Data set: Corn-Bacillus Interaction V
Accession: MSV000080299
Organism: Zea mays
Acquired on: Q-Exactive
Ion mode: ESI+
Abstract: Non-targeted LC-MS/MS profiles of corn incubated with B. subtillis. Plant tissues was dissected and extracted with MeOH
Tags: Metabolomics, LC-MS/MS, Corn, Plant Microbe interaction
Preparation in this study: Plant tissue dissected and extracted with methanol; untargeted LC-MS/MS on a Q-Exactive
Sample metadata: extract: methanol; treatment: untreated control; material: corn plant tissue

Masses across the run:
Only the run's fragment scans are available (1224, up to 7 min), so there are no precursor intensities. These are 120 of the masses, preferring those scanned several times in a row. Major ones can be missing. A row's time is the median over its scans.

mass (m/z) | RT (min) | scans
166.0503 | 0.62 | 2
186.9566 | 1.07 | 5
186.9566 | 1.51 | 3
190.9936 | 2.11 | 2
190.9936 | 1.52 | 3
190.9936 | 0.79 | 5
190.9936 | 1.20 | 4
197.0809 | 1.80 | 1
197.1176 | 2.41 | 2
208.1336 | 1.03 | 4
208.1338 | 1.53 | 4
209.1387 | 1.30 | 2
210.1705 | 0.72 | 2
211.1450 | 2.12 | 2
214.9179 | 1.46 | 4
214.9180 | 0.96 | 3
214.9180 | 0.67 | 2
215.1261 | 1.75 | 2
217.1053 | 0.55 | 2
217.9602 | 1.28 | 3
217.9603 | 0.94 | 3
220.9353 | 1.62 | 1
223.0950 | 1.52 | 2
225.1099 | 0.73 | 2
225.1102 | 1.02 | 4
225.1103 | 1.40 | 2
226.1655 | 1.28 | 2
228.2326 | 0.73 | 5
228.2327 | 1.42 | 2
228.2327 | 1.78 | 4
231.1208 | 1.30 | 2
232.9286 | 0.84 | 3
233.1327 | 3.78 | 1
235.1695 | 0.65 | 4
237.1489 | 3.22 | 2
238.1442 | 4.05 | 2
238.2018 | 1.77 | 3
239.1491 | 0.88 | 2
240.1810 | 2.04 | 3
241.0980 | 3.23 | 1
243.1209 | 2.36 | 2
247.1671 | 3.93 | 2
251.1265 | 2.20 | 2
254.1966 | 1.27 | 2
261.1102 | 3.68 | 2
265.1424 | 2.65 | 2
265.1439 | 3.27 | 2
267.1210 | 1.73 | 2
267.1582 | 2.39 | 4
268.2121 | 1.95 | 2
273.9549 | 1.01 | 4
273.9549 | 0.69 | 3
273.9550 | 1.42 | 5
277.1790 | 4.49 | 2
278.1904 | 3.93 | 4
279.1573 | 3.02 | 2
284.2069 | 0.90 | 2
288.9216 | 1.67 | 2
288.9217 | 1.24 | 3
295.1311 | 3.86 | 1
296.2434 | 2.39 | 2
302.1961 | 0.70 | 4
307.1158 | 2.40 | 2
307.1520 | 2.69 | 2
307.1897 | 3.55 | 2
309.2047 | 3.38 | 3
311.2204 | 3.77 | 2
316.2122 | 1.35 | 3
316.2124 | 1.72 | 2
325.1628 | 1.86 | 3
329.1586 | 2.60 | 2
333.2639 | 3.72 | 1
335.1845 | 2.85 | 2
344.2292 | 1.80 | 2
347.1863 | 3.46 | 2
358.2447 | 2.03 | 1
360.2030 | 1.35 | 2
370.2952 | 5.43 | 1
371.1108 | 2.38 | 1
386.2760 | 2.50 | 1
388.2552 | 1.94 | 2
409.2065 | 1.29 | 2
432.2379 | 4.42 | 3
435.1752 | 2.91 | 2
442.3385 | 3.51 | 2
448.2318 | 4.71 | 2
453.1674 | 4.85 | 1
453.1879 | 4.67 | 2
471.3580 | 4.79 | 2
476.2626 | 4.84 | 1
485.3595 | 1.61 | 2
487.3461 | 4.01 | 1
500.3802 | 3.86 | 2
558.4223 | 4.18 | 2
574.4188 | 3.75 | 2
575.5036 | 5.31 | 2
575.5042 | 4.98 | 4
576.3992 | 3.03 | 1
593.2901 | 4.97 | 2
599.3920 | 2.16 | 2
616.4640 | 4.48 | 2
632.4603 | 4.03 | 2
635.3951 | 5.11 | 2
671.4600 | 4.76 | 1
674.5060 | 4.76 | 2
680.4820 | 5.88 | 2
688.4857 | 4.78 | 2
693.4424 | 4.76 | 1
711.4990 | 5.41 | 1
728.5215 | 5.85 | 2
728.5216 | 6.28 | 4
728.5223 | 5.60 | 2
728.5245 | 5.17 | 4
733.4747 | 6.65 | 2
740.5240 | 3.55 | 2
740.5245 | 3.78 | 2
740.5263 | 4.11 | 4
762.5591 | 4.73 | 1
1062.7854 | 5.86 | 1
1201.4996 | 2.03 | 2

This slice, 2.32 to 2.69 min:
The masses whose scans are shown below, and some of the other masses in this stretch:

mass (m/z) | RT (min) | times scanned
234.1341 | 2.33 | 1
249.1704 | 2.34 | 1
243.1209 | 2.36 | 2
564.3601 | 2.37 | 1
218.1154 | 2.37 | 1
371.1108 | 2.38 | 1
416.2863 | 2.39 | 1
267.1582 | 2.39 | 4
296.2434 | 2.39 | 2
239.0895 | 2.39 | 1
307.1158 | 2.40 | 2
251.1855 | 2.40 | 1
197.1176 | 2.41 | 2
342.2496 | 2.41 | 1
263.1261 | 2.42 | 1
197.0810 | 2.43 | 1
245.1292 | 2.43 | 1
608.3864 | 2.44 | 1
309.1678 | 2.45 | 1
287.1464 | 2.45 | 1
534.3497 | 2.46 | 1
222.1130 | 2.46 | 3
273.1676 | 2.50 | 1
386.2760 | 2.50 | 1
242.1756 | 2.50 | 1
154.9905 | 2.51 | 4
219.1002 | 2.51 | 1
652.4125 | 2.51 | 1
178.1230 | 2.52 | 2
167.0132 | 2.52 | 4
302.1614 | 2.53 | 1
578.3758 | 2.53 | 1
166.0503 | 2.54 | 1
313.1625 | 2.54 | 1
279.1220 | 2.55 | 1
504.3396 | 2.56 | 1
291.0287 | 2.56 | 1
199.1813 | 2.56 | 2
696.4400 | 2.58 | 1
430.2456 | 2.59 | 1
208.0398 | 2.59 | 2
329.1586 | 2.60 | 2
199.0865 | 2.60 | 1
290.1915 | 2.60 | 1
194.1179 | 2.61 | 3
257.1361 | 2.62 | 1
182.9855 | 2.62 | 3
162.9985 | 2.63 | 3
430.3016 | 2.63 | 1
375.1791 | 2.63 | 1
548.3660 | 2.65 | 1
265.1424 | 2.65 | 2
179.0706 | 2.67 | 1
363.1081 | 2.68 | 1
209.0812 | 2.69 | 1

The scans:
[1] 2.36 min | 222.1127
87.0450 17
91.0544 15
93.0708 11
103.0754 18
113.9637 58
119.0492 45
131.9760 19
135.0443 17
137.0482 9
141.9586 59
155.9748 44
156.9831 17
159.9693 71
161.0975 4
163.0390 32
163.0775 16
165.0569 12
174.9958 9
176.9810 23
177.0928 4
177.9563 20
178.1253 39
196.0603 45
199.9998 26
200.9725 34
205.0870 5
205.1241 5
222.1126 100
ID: The ion is C12H16NO3+. This scan alone may not settle the call. Some main peaks are unassigned, so the spectrum may be mixed.

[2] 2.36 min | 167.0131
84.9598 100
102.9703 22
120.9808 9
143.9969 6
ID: Reads as calcium adduct ion (CaC5H7N2O2+). Estimated probability 0.89.

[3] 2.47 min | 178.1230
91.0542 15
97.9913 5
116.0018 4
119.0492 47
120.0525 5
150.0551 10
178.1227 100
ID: The ion is C11H16NO+. Estimated probability 0.96.
Peaks:
91.0542 = C7H7+ (loss of C4H9NO)
119.0492 = C8H7O+ (loss of C3H9N)
178.1227 = C11H16NO+ precursor

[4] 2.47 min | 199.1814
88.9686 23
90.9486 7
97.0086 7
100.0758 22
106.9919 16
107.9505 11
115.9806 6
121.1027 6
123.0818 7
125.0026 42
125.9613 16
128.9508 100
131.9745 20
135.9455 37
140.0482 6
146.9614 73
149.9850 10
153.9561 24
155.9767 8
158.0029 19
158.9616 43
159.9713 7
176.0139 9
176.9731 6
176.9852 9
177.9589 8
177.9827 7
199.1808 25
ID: Ion formula probably C11H23N2O+. The call may need more than this one scan. Some main peaks are unassigned, so the spectrum may be mixed.

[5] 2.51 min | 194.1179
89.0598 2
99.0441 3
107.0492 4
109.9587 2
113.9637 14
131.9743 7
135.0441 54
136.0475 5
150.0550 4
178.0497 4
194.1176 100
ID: Ion formula probably C11H16NO2+. Estimated probability 0.79.
Peaks:
99.0441 = C5H7O2+ (loss of C6H9N)
107.0492 = C7H7O+ (loss of C4H9NO)
135.0441 = C8H7O2+ (loss of C3H9N)
150.0550 = C8H8NO2+ (loss of C3H8)
194.1176 = C11H16NO2+ precursor

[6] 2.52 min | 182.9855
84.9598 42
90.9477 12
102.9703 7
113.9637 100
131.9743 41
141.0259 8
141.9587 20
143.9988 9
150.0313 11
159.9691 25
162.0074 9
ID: Likely inorganic or metal-containing ion. Estimated probability 0.80.

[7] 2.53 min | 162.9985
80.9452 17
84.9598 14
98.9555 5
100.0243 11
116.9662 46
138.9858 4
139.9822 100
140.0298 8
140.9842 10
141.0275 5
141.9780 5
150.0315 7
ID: Likely inorganic or metal-containing ion. Estimated probability 0.80.

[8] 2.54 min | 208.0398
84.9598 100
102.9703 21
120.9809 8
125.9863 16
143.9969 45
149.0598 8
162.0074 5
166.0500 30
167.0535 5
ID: Reads as calcium adduct ion (CaC7H10N3O2+). This scan alone may not settle the call. Estimated probability 0.79.

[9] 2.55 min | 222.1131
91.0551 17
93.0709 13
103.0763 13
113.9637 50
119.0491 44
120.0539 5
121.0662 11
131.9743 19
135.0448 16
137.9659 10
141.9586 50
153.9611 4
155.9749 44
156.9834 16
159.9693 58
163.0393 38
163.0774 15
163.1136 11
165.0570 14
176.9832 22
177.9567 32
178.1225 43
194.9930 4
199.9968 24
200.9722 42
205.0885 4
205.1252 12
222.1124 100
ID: The ion is C12H16NO3+. This scan alone may not settle the call. Some main peaks are unassigned, so the spectrum may be mixed.

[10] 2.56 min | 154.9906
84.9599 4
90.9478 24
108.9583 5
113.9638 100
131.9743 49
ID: Likely inorganic or metal-containing ion. Estimated probability 0.80.

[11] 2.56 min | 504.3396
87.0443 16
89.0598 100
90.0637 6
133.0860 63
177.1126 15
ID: [M+NH4]+ of C22H46O11; best candidate, uncertain: CCOCCOCCOCCOCCOCCOCCOCCOCCOCCOCCO. Estimated probability 0.62. Likely class: Organooxygen compounds.
Peaks:
87.0443 = C4H7O2+
89.0598 = C4H9O2+
133.0860 = C6H13O3+
177.1126 = C8H17O4+
Ranked candidates for C22H46O11 [M+NH4]+:
CCOCCOCCOCCOCCOCCOCCOCCOCCOCCOCCO: 62%
OCCOCCOCCOCCOCCCCOCCOCCOCCOCCOCCO: 3%
none of these: 35%

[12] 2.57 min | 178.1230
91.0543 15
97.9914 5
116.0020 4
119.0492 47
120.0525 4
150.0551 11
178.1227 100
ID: The ion is C11H16NO+. Estimated probability 0.96.
Peaks:
91.0543 = C7H7+ (loss of C4H9NO)
119.0492 = C8H7O+ (loss of C3H9N)
178.1227 = C11H16NO+ precursor

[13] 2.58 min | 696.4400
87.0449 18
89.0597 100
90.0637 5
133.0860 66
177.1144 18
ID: Likely HO-PEG15-OH, OCCOCCOCCOCCOCCOCCOCCOCCOCCOCCOCCOCCOCCOCCOCCO (C30H62O16, [M+NH4]+). Estimated probability 0.89.
Peaks:
87.0449 = C4H7O2+
89.0597 = C4H9O2+ (piece *CCOCCO)
133.0860 = C6H13O3+ (piece *CCOCCOCCO)
177.1144 = C11H15NO+•
Ranked candidates for C30H62O16 [M+NH4]+:
HO-PEG15-OH, OCCOCCOCCOCCOCCOCCOCCOCCOCCOCCOCCOCCOCCOCCOCCO: 89%
none of these: 11%

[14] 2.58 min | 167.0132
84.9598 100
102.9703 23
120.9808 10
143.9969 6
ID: Likely inorganic or metal-containing ion. Estimated probability 0.80.

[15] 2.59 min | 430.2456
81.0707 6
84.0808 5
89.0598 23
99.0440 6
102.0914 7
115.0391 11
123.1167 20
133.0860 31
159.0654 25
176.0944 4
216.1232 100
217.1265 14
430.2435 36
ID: [M+H]+ of C21H35NO8; best candidate, uncertain: COC(=O)CCC(=O)OCCN1C(C)(C)CC(OC(=O)CCC(=O)OC)CC1(C)C. Estimated probability 0.65.
Peaks:
81.0707 = C6H9+
84.0808 = C5H10N+
89.0598 = C4H9O2+
99.0440 = C5H7O2+
102.0914 = C5H12NO+
115.0391 = C5H7O3+
123.1167 = C9H15+
133.0860 = C6H13O3+
159.0654 = C7H11O4+
216.1232 = C10H18NO4+
430.2435 = C21H36NO8+ precursor
Ranked candidates for C21H35NO8 [M+H]+:
COC(=O)CCC(=O)OCCN1C(C)(C)CC(OC(=O)CCC(=O)OC)CC1(C)C: 65%
none of these: 35%

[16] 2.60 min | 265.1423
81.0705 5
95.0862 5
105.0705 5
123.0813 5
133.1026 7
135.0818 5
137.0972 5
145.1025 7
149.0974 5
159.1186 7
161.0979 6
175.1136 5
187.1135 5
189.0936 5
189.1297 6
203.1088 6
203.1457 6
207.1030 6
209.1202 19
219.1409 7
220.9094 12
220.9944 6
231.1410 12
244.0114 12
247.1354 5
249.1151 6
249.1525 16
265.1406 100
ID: Small ions: 137.0972 C9H13O+, 123.0813 C8H11O+, 105.0705 C8H9+, 95.0862 C7H11+, 81.0705 C6H9+. No confident formula. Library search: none.

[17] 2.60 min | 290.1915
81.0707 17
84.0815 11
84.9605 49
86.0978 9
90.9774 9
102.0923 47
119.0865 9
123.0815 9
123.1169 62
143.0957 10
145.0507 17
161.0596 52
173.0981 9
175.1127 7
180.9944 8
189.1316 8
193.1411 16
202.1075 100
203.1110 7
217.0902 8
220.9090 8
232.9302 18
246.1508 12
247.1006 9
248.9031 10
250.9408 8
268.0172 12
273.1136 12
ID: Small ions: 123.1169 C9H15+, 119.0865 C9H11+, 102.0923 C5H12NO+, 84.0815 C5H10N+, 81.0707 C6H9+. No confident formula. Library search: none.

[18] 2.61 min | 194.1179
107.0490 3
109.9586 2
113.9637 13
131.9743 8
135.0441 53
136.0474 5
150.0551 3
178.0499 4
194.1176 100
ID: Ion formula probably C11H16NO2+. Estimated probability 0.79.
Peaks:
107.0490 = C7H7O+ (loss of C4H9NO)
135.0441 = C8H7O2+ (loss of C3H9N)
150.0551 = C8H8NO2+ (loss of C3H8)
194.1176 = C11H16NO2+ precursor

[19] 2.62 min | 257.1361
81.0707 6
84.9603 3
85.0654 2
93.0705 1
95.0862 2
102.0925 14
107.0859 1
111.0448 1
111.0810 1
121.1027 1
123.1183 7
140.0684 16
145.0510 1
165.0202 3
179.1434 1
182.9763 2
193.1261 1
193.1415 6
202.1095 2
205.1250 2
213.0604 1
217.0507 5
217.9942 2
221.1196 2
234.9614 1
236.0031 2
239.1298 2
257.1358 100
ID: Small ions: 107.0859 C8H11+, 95.0862 C7H11+, 93.0705 C7H9+, 85.0654 C5H9O+, 81.0707 C6H9+. No confident formula. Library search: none.

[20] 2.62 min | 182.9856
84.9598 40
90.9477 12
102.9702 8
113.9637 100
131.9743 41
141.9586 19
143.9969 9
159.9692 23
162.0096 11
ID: Likely inorganic or metal-containing ion. Estimated probability 0.80.

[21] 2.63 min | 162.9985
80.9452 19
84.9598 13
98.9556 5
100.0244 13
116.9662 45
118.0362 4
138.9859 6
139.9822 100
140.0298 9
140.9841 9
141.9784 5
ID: Likely inorganic or metal-containing ion. Estimated probability 0.80.

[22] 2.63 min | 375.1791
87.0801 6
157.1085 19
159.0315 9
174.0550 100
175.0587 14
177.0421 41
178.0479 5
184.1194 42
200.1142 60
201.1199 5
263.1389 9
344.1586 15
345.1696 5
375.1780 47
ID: Ion formula probably C17H23N6O4+. Estimated probability 0.51.
Peaks:
87.0801 = C5H11O+
157.1085 = C6H13N4O+
174.0550 = C10H8NO2+
177.0421 = C9H7NO3+•
184.1194 = C7H14N5O+ (loss of C10H9NO3)
200.1142 = C7H14N5O2+ (loss of C10H9NO2)
263.1389 = C14H19N2O3+ (loss of C3H4N4O)
344.1586 = C16H20N6O3+•
375.1780 = C17H23N6O4+ precursor

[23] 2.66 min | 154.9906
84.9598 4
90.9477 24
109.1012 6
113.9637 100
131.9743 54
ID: Likely inorganic or metal-containing ion. Estimated probability 0.80.

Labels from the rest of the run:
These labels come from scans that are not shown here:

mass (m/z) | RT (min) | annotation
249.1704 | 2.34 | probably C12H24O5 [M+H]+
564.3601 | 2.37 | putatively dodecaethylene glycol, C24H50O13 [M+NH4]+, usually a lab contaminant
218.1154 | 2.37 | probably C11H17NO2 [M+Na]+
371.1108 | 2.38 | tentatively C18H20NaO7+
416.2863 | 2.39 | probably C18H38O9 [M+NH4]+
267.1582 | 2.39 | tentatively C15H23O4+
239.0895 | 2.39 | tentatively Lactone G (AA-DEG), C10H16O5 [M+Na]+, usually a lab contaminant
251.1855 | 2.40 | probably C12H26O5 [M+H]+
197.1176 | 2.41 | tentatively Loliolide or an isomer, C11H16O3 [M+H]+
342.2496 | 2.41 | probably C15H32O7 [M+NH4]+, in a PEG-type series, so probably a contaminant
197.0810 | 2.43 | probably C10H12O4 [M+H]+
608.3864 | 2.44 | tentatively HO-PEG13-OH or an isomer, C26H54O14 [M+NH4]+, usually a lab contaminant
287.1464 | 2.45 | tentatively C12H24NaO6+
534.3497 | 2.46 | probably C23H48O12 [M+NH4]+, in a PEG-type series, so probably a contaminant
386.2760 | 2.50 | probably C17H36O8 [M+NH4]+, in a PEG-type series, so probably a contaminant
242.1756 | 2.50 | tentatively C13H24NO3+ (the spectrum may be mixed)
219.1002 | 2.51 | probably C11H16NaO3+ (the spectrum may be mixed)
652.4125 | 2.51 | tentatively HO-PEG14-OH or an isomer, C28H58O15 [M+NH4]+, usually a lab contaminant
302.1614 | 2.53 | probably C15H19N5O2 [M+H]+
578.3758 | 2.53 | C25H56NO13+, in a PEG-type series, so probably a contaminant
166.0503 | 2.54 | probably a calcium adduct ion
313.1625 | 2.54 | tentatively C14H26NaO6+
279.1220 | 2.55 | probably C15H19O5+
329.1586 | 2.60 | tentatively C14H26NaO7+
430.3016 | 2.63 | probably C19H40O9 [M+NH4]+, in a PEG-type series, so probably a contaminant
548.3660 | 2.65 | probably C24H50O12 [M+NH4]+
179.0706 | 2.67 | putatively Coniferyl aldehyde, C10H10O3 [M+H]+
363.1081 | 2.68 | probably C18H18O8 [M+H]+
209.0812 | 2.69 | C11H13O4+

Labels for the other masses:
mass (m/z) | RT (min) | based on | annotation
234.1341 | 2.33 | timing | probably [M+NH4]+ of the molecule that gives 239.0895 (tentatively Lactone G (AA-DEG)), usually a lab contaminant
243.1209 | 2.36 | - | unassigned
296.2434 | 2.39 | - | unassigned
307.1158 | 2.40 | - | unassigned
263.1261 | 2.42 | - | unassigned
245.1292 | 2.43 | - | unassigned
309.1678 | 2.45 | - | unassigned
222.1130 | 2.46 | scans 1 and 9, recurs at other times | probably C12H16NO3+ (the spectrum may be mixed) (perhaps background, or a peak's tail)
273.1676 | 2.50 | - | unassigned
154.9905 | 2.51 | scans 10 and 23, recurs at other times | probably an inorganic or metal-containing ion (perhaps background, or a peak's tail)
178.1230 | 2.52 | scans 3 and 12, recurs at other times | C11H16NO+ (perhaps background, or a peak's tail)
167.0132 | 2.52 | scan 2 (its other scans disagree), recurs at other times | probably a calcium adduct ion (perhaps background, or a peak's tail)
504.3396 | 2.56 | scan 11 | tentatively CCOCCOCCOCCOCCOCCOCCOCCOCCOCCOCCO, C22H46O11 [M+NH4]+, usually a lab contaminant
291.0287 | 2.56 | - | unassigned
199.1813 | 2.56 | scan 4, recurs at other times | tentatively C11H23N2O+ (the spectrum may be mixed) (perhaps background, or a peak's tail)
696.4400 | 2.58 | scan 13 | likely HO-PEG15-OH, C30H62O16 [M+NH4]+, usually a lab contaminant
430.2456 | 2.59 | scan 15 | tentatively COC(=O)CCC(=O)OCCN1C(C)(C)CC(OC(=O)CCC(=O)OC)CC1(C)C, C21H35NO8 [M+H]+, usually a lab contaminant
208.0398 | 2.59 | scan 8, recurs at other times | probably a calcium adduct ion (perhaps background, or a peak's tail)
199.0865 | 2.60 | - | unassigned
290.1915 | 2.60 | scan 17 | unassigned
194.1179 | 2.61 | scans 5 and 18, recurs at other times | tentatively C11H16NO2+ (perhaps background, or a peak's tail)
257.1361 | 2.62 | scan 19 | unassigned
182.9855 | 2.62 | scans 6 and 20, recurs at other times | probably an inorganic or metal-containing ion (perhaps background, or a peak's tail)
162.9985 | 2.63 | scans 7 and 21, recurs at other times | probably an inorganic or metal-containing ion (perhaps background, or a peak's tail)
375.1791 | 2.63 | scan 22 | tentatively C17H23N6O4+
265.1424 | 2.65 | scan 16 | unassigned

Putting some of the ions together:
- At 2.39 min, 2 masses probably come from one molecule, tentatively Lactone G (AA-DEG) (C10H16O5), usually a lab contaminant: 239.0895 [M+Na]+ and 234.1341 [M+NH4]+.